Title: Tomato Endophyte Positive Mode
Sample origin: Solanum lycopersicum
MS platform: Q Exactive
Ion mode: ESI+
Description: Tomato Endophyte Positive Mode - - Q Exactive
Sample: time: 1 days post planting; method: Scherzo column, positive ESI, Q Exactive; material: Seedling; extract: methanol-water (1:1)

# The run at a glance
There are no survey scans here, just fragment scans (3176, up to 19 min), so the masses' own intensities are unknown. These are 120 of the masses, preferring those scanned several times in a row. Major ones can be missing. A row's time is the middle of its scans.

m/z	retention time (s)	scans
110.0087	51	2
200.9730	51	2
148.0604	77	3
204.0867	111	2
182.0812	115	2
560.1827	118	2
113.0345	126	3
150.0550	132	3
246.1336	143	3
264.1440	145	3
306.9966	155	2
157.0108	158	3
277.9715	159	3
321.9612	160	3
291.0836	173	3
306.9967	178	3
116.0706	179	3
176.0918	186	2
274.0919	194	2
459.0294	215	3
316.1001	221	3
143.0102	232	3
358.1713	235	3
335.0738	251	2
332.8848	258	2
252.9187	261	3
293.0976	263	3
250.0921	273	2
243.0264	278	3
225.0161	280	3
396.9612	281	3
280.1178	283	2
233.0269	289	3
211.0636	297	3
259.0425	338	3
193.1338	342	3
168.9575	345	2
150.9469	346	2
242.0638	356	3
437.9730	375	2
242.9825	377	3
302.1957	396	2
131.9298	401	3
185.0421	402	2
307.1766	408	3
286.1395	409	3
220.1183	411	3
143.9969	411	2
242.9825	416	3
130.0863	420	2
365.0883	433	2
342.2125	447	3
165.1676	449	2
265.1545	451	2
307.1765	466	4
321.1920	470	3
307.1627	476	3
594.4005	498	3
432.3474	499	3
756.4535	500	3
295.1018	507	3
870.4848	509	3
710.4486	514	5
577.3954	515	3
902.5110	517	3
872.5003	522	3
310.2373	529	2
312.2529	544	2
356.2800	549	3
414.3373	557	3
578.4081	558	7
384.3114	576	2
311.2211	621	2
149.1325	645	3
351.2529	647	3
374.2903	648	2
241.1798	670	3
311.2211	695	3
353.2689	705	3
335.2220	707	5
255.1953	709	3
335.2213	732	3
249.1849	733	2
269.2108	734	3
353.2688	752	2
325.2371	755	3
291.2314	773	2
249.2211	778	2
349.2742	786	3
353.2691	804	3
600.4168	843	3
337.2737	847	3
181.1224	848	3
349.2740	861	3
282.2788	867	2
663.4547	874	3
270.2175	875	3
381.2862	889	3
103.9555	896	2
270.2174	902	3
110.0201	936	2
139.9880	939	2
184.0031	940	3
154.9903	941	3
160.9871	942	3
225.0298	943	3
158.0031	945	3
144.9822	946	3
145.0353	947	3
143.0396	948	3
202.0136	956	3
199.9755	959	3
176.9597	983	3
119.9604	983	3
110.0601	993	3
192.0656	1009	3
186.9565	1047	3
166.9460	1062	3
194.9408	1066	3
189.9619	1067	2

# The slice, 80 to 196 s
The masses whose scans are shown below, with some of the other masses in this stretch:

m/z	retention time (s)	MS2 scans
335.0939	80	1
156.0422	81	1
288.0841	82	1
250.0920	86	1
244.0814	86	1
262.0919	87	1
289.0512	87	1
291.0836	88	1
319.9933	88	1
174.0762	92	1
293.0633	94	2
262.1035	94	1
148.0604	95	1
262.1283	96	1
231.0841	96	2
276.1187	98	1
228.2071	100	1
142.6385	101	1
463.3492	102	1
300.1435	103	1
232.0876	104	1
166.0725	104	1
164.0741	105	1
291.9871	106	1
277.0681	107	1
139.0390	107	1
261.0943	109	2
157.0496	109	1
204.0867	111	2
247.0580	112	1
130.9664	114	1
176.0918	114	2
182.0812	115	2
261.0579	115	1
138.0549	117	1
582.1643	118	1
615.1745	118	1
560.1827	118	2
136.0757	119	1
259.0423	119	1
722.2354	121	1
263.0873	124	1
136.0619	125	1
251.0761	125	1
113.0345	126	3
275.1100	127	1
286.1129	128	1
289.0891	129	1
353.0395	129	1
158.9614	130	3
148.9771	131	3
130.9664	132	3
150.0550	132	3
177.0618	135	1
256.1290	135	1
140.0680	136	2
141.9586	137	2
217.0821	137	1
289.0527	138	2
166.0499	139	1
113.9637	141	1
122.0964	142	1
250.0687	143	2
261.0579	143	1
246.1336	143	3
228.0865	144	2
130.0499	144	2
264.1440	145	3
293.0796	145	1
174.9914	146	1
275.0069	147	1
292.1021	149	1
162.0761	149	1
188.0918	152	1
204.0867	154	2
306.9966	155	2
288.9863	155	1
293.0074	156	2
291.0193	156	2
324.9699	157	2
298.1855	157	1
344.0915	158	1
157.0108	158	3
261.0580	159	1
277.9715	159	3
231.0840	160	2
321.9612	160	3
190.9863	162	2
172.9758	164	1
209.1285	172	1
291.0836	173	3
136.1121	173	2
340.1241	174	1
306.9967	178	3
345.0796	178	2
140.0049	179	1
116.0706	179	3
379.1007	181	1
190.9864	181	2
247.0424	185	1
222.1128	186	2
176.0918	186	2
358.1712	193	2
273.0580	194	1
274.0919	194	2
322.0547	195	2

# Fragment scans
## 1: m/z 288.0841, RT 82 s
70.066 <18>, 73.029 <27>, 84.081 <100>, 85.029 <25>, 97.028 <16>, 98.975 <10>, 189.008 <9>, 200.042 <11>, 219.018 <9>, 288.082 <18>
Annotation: Fragments with one fitting formula: 97.028 C5H5O2+, 85.029 C4H5O2+, 84.081 C5H10N+, 73.029 C3H5O2+, 70.066 C4H8N+. Commonly read as 84.081 (lysine or pipecolate immonium), 70.066 (proline immonium), though other structures fit. Formula: undetermined. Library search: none.

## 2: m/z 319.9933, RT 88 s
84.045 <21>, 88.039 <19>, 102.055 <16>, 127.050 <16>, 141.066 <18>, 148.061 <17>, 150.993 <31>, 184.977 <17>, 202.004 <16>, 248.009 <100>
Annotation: Reads as iron adduct ion (FeC8H12N2O8+).

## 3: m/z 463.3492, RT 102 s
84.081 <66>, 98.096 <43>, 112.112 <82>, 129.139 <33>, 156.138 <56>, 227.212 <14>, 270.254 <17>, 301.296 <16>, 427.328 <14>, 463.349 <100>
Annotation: Losses from the precursor: 2 H2O to 427.328, C6H10O5 to 301.296. Fragments with one fitting formula: 156.138 C9H18NO+, 129.139 C7H17N2+, 112.112 C7H14N+, 98.096 C6H12N+, 84.081 C5H10N+. Commonly read as 84.081 (lysine or pipecolate immonium), though other structures fit. Tentative formulas, best first: C22H47N4O6+ 0.46. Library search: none.

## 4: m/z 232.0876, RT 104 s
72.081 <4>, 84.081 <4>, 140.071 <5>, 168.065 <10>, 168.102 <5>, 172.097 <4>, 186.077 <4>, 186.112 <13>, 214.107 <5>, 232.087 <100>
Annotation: Formula: undetermined. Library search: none.

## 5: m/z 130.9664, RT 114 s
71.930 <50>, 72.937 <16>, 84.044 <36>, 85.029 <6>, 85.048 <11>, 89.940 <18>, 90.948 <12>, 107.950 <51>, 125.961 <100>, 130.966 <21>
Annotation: Reads as inorganic or metal-containing ion.

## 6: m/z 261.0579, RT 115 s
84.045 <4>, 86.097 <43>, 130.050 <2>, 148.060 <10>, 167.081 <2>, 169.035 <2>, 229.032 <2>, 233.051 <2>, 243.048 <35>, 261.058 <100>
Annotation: Losses from the precursor: H2O to 243.048. Fragments with one fitting formula: 130.050 C5H8NO3+, 84.045 C4H6NO+. Formula: undetermined. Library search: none.

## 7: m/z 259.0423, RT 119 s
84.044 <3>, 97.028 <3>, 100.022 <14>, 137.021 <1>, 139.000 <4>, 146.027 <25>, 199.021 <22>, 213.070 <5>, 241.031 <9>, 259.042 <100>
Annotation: Losses from the precursor: H2O to 241.031, C2H4O2 to 199.021. C8H12NaO8+; most likely C8H12O8 as [M+Na]+. No structure assigned.

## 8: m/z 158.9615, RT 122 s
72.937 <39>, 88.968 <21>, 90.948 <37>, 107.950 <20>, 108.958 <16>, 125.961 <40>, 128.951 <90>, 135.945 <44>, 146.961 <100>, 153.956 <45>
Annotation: Reads as salt cluster ion.

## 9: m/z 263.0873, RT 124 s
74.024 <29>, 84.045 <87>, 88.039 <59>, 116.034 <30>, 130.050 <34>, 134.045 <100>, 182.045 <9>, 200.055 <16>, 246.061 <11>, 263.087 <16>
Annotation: Losses from the precursor: NH3 to 246.061, C5H7NO3 to 134.045. [M+H]+ of C9H14N2O7; best candidate, uncertain: Glutamylaspartate, NC(CCC(=O)NC(CC(=O)O)C(=O)O)C(=O)O.
Chance of each structure for C9H14N2O7 [M+H]+: Glutamylaspartate, NC(CCC(=O)NC(CC(=O)O)C(=O)O)C(=O)O (0.67); none of these (0.33)

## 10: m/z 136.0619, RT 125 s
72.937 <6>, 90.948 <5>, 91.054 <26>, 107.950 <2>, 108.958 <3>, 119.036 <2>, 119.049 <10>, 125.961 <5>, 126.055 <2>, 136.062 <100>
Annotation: Ion formula C5H6N5+; adduct and structure open.

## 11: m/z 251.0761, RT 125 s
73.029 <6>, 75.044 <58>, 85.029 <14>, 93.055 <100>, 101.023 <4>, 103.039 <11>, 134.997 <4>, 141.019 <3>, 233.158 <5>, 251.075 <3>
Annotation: Losses from the precursor: C6H8O6 to 75.044. Ion formula probably C9H15O8+.
Chance of each structure for C9H14O8 [M+H]+: O=C1OC(C(O)CO)C(OCC(O)CO)=C1O (0.19); O=C1OC(C(O)CO)C(O)=C1OCC(O)CO (0.12); O=C1OC(C(CO)OCC(O)CO)C(O)=C1O (0.05); none of these (0.64)

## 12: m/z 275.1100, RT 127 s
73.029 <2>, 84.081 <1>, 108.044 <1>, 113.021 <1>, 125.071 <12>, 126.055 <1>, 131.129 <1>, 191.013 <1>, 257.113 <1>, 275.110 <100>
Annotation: Fragments with one fitting formula: 131.129 C5H15N4+, 126.055 C6H8NO2+, 125.071 C6H9N2O+, 84.081 C5H10N+, 73.029 C3H5O2+. Tentative formulas, best first: C8H15N6O5+ 0.36. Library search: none.

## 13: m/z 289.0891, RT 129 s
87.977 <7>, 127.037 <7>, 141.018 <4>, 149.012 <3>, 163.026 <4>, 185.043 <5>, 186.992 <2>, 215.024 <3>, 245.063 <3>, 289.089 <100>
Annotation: Losses from the precursor: C6H10O5 to 127.037. Formula: undetermined. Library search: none.

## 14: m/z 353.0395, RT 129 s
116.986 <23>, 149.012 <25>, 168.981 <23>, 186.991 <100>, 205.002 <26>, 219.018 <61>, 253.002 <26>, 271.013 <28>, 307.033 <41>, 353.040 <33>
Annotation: Reads as metal adduct ion.

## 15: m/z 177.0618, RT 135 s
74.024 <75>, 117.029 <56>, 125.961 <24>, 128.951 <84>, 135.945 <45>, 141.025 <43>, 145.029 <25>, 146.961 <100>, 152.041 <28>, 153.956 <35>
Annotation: C4H9N4O4+; most likely C4H8N4O4 as [M+H]+. No structure assigned. Much of the strong signal is not assigned to this ion.

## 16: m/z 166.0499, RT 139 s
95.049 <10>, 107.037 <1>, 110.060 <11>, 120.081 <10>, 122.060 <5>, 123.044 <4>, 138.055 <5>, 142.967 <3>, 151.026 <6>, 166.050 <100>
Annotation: Losses from the precursor: CO to 138.055, HNCO to 123.044, CO2 to 122.060. C8H8NO3+; most likely C8H7NO3 as [M+H]+. No structure assigned.
Chance of each structure for C8H7NO3 [M+H]+: Coixol, COc1ccc2nc(O)oc2c1 (0.23); 5-methoxy-3H-1,3-benzoxazol-2-one, COc1ccc2oc(=O)[nH]c2c1 (0.11); none of these (0.66)

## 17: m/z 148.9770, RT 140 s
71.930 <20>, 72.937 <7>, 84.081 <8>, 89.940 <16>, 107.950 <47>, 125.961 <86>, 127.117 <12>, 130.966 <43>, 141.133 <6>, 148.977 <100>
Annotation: Reads as iron adduct ion (FeC2H7NO3+).

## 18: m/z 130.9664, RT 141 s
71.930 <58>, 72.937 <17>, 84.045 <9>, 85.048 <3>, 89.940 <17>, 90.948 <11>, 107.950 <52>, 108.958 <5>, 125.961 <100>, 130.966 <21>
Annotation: Reads as inorganic or metal-containing ion.

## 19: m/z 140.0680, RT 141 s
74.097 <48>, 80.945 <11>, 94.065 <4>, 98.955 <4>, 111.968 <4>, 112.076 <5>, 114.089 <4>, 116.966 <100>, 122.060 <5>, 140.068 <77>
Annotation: Formula: undetermined. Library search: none.

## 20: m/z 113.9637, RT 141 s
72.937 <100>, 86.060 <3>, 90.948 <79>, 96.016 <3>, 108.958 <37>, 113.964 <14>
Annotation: Reads as iron adduct ion (FeC2H4NO+).

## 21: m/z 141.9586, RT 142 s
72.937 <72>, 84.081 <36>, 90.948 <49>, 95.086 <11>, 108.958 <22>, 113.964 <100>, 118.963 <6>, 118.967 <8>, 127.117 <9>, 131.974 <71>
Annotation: Reads as inorganic or metal-containing ion.

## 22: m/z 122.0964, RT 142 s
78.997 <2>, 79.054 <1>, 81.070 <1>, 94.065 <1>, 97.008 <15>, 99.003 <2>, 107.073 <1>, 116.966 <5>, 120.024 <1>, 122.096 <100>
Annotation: Ion formula C8H12N+; adduct and structure open.

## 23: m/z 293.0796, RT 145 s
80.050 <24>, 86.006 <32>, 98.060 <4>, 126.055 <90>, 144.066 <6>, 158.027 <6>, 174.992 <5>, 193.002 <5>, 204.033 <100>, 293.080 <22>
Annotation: C10H17N2O6S+; most likely C10H16N2O6S as [M+H]+. No structure assigned.
Chance of each structure for C10H16N2O6S [M+H]+: NC(CSC1CC(C(=O)O)NC(C(=O)O)C1)C(=O)O (in silico) (0.16); NC(CSC1CC(C(=O)O)NCC1C(=O)O)C(=O)O (in silico) (0.04); none of these (0.80)

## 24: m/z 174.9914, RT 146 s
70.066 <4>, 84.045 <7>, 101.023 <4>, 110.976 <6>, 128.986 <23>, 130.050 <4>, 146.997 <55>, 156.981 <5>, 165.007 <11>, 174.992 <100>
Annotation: Reads as metal adduct ion.

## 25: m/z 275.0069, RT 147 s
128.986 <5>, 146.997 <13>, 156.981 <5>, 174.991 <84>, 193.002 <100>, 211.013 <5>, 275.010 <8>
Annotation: Reads as metal adduct ion.

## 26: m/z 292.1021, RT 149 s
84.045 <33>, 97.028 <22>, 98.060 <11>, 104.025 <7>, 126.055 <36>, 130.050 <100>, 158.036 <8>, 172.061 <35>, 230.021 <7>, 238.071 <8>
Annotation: Losses from the precursor: C6H10O5 to 130.050. C11H18NO8+; most likely C11H17NO8 as [M+H]+. No structure assigned.
Chance of each structure for C11H17NO8 [M+H]+: N-Fructosyl pyroglutamate, O=C(O)C1CCC(=O)N1CC1(O)OC(CO)C(O)C1O (0.11); O=C(O)C1CCC(=O)N1C1OC(CO)C(O)C(O)C1O (in silico) (0.05); O=C(O)C1CCC(=O)N1C1(CO)OC(CO)C(O)C1O (0.04); none of these (0.80)

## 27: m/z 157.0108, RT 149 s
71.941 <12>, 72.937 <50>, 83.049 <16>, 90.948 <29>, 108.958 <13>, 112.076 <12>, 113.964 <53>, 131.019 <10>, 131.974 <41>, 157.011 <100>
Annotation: Reads as inorganic or metal-containing ion.

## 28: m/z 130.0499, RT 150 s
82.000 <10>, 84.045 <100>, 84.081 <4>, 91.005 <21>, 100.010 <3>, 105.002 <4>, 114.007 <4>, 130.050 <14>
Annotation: Losses from the precursor: CH2O2 to 84.045. C5H8NO3+; most likely C5H7NO3 as [M+H]+. No structure assigned.
Chance of each structure for C5H7NO3 [M+H]+: Pyroglutamic acid, O=C1CCC(C(=O)O)N1 (0.09); 4-Oxoproline, O=C1CNC(C(=O)O)C1 (0.04); none of these (0.87)

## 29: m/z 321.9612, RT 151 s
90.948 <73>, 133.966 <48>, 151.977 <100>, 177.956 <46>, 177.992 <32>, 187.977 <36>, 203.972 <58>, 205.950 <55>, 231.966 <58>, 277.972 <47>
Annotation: Reads as inorganic or metal-containing ion.

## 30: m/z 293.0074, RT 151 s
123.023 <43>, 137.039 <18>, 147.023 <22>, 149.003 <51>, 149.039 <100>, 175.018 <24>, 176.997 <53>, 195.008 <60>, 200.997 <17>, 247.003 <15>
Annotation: Losses from the precursor: CH2O2 to 247.003. Formula: undetermined. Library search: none.

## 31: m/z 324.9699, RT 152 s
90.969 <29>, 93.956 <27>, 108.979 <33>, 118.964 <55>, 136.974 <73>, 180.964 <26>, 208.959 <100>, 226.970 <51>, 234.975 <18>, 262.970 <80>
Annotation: Reads as inorganic or metal-containing ion.

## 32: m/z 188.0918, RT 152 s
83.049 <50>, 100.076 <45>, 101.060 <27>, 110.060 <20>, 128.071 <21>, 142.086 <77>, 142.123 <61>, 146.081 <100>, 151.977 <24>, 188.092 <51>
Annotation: Losses from the precursor: C2H2O to 146.081, CH2O2 to 142.086, C2H4O2 to 128.071. C8H14NO4+; most likely C8H13NO4 as [M+H]+. No structure assigned.

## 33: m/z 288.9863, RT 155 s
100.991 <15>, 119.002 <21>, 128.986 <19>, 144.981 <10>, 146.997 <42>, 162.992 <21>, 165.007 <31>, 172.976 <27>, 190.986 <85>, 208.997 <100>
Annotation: Reads as metal adduct ion.

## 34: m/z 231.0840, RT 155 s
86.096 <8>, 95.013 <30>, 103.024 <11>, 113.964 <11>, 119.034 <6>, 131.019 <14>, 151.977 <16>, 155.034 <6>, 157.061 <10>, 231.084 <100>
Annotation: Fragments with one fitting formula: 157.061 C6H9N2O3+. Formula: undetermined. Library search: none.

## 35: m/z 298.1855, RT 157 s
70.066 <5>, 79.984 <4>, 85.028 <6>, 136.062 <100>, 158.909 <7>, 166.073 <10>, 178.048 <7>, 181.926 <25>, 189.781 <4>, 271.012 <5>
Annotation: Fragments with one fitting formula: 136.062 C5H6N5+, 85.028 C4H5O2+. Commonly read as 136.062 (protonated adenine), though other structures fit. Formula: undetermined. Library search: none.

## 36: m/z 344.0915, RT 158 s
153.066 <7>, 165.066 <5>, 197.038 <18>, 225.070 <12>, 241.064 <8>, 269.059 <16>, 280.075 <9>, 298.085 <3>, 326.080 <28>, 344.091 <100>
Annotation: Losses from the precursor: H2O to 326.080, CH2O2 to 298.085, CH2O2 + H2O to 280.075, C2H5NO2 to 269.059. C13H18N3O6S+; most likely C13H17N3O6S as [M+H]+. No structure assigned.

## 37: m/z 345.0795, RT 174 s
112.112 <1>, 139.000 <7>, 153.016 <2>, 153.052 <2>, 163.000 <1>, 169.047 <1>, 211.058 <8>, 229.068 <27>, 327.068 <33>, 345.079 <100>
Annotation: C12H18NaO10+; most likely C12H18O10 as [M+Na]+. No structure assigned.
Chance of each structure for C12H18O10 [M+Na]+: Lepidimoic acid, CC1OC(O)C(OC2OC(C(=O)O)=CC(O)C2O)C(O)C1O (0.37); CC(O)C(O)C(O)C(C=O)OC1OC(C(=O)O)=CC(O)C1O (0.14); CC(O)C1OC(O)C(OC2OC(C(=O)O)=CC(O)C2O)C1O (0.04); none of these (0.45)

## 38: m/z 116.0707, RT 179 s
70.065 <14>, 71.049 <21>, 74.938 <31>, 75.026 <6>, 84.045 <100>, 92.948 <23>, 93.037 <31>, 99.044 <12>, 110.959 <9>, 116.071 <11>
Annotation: C5H10NO2+; most likely C5H9NO2 as [M+H]+. No structure assigned.
Chance of each structure for C5H9NO2 [M+H]+: 2-methoxy-3,4-dihydro-2H-pyrrol-5-ol, COC1CCC(O)=N1 (0.24); none of these (0.76)

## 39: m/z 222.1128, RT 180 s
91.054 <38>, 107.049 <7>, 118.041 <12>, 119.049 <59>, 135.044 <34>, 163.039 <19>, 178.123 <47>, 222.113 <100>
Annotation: Ion formula C12H16NO3+; adduct and structure open.

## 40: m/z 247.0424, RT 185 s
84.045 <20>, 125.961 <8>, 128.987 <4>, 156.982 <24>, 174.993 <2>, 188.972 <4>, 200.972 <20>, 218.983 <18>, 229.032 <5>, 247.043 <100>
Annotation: Reads as inorganic or metal-containing ion.

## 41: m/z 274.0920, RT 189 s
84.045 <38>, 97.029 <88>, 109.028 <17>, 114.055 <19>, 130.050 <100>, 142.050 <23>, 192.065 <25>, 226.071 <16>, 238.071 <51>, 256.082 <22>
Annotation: Ion formula C11H16NO7+; adduct and structure open. Class: Carboxylic acids and derivatives.
Chance of each structure for C11H17NO8 [M+H-H2O]+: N-Fructosyl pyroglutamate, O=C(O)C1CCC(=O)N1CC1(O)OC(CO)C(O)C1O (0.12); O=C(O)C1CCC(=O)N1CC1(O)OCC(O)C(O)C1O (0.07); O=C(CN1C(=O)CCC1C(=O)O)C(O)C(O)C(O)CO (0.04); none of these (0.77)

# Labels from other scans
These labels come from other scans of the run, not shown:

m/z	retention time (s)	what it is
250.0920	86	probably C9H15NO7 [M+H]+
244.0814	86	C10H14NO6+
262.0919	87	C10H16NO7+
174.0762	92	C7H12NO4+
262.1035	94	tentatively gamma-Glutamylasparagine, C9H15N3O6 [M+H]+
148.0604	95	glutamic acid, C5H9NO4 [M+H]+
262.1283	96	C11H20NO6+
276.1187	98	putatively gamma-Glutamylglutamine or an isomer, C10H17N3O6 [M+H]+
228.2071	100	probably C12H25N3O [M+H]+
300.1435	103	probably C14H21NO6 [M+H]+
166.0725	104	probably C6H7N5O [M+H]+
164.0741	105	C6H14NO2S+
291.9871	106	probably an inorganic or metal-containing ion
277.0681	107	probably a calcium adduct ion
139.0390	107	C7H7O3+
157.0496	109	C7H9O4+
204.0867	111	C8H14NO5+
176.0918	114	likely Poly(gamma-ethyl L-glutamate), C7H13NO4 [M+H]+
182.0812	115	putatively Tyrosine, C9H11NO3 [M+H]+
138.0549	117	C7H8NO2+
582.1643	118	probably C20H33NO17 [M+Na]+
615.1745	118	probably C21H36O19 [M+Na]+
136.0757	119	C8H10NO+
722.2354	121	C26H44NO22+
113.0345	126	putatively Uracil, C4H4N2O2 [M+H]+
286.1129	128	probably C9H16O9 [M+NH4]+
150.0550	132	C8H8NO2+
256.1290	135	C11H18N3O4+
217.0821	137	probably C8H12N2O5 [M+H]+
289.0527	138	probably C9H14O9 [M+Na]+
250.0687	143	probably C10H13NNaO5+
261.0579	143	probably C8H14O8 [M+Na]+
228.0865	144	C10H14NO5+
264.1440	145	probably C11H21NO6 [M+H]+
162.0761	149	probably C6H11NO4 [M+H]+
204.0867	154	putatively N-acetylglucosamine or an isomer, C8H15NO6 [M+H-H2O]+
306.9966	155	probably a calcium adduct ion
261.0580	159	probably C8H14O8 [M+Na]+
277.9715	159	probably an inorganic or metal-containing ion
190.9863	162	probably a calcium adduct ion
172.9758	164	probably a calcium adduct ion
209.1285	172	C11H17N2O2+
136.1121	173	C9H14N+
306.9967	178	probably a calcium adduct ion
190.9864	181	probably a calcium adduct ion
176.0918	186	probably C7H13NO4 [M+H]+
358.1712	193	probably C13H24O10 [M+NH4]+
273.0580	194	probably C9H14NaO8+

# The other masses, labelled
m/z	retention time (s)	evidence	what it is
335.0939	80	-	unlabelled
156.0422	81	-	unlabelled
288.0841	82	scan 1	unlabelled
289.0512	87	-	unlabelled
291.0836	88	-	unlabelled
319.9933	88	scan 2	probably an iron adduct ion
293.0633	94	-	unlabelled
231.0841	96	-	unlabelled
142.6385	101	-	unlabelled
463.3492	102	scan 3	unlabelled
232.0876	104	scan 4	unlabelled
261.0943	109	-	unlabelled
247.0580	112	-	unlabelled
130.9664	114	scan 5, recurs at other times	probably an inorganic or metal-containing ion (perhaps background, or a peak's tail)
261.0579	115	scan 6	unlabelled
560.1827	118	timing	probably [M+H]+ of the molecule that gives 582.1643 (C20H33NO17)
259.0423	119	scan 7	probably C8H12O8 [M+Na]+
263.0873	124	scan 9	tentatively Glutamylaspartate, C9H14N2O7 [M+H]+
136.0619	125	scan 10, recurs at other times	probably C5H6N5+ (perhaps background, or a peak's tail)
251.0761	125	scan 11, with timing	probably [M+H-H2O]+ of the molecule that gives 286.1129 (C9H16O9)
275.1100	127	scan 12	unlabelled
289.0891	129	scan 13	unlabelled
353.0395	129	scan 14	probably a metal adduct ion
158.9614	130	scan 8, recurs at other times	probably a salt cluster ion (perhaps background, or a peak's tail)
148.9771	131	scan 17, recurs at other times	probably an iron adduct ion (perhaps background, or a peak's tail)
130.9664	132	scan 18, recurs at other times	probably an inorganic or metal-containing ion (perhaps background, or a peak's tail)
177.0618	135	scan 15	probably C4H8N4O4 [M+H]+ (the spectrum may be mixed)
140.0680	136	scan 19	unlabelled
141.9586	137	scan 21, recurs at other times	probably an inorganic or metal-containing ion (perhaps background, or a peak's tail)
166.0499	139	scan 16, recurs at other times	probably C8H7NO3 [M+H]+ (perhaps background, or a peak's tail)
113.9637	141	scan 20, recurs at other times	probably an iron adduct ion (perhaps background, or a peak's tail)
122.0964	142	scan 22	probably C8H12N+
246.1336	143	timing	probably [M+H-H2O]+ of the molecule that gives 264.1440 (C11H21NO6)
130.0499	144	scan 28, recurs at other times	probably C5H7NO3 [M+H]+ (perhaps background, or a peak's tail)
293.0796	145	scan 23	probably C10H16N2O6S [M+H]+
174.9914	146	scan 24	probably a metal adduct ion
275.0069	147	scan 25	probably a metal adduct ion
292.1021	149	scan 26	probably C11H17NO8 [M+H]+
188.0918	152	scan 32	probably C8H13NO4 [M+H]+
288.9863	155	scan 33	probably a metal adduct ion
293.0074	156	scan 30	unlabelled
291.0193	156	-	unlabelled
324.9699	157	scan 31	probably an inorganic or metal-containing ion
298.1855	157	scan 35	unlabelled
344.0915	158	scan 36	probably C13H17N3O6S [M+H]+
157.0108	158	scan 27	probably an inorganic or metal-containing ion
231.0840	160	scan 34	unlabelled
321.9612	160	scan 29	probably an inorganic or metal-containing ion
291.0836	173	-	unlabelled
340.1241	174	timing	probably [M+NH4]+ of the molecule that gives 345.0796 (C12H18O10)
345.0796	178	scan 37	probably C12H18O10 [M+Na]+
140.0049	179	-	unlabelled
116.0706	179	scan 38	probably C5H9NO2 [M+H]+
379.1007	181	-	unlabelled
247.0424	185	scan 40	probably an inorganic or metal-containing ion
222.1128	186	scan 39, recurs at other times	C12H16NO3+ (perhaps background, or a peak's tail)
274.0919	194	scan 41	C11H16NO7+
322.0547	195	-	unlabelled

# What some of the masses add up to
- At 118 s, 2 masses probably come from one molecule, C20H33NO17: 582.1643 [M+Na]+ and 560.1827 [M+H]+.
- At 128 s, 2 masses probably come from one molecule, C9H16O9: 286.1129 [M+NH4]+ and 251.0761 [M+H-H2O]+.
- At 145 s, 2 masses probably come from one molecule, C11H21NO6: 264.1440 [M+H]+ and 246.1336 [M+H-H2O]+.
- At 178 s, 2 masses probably come from one molecule, C12H18O10: 345.0796 [M+Na]+ and 340.1241 [M+NH4]+.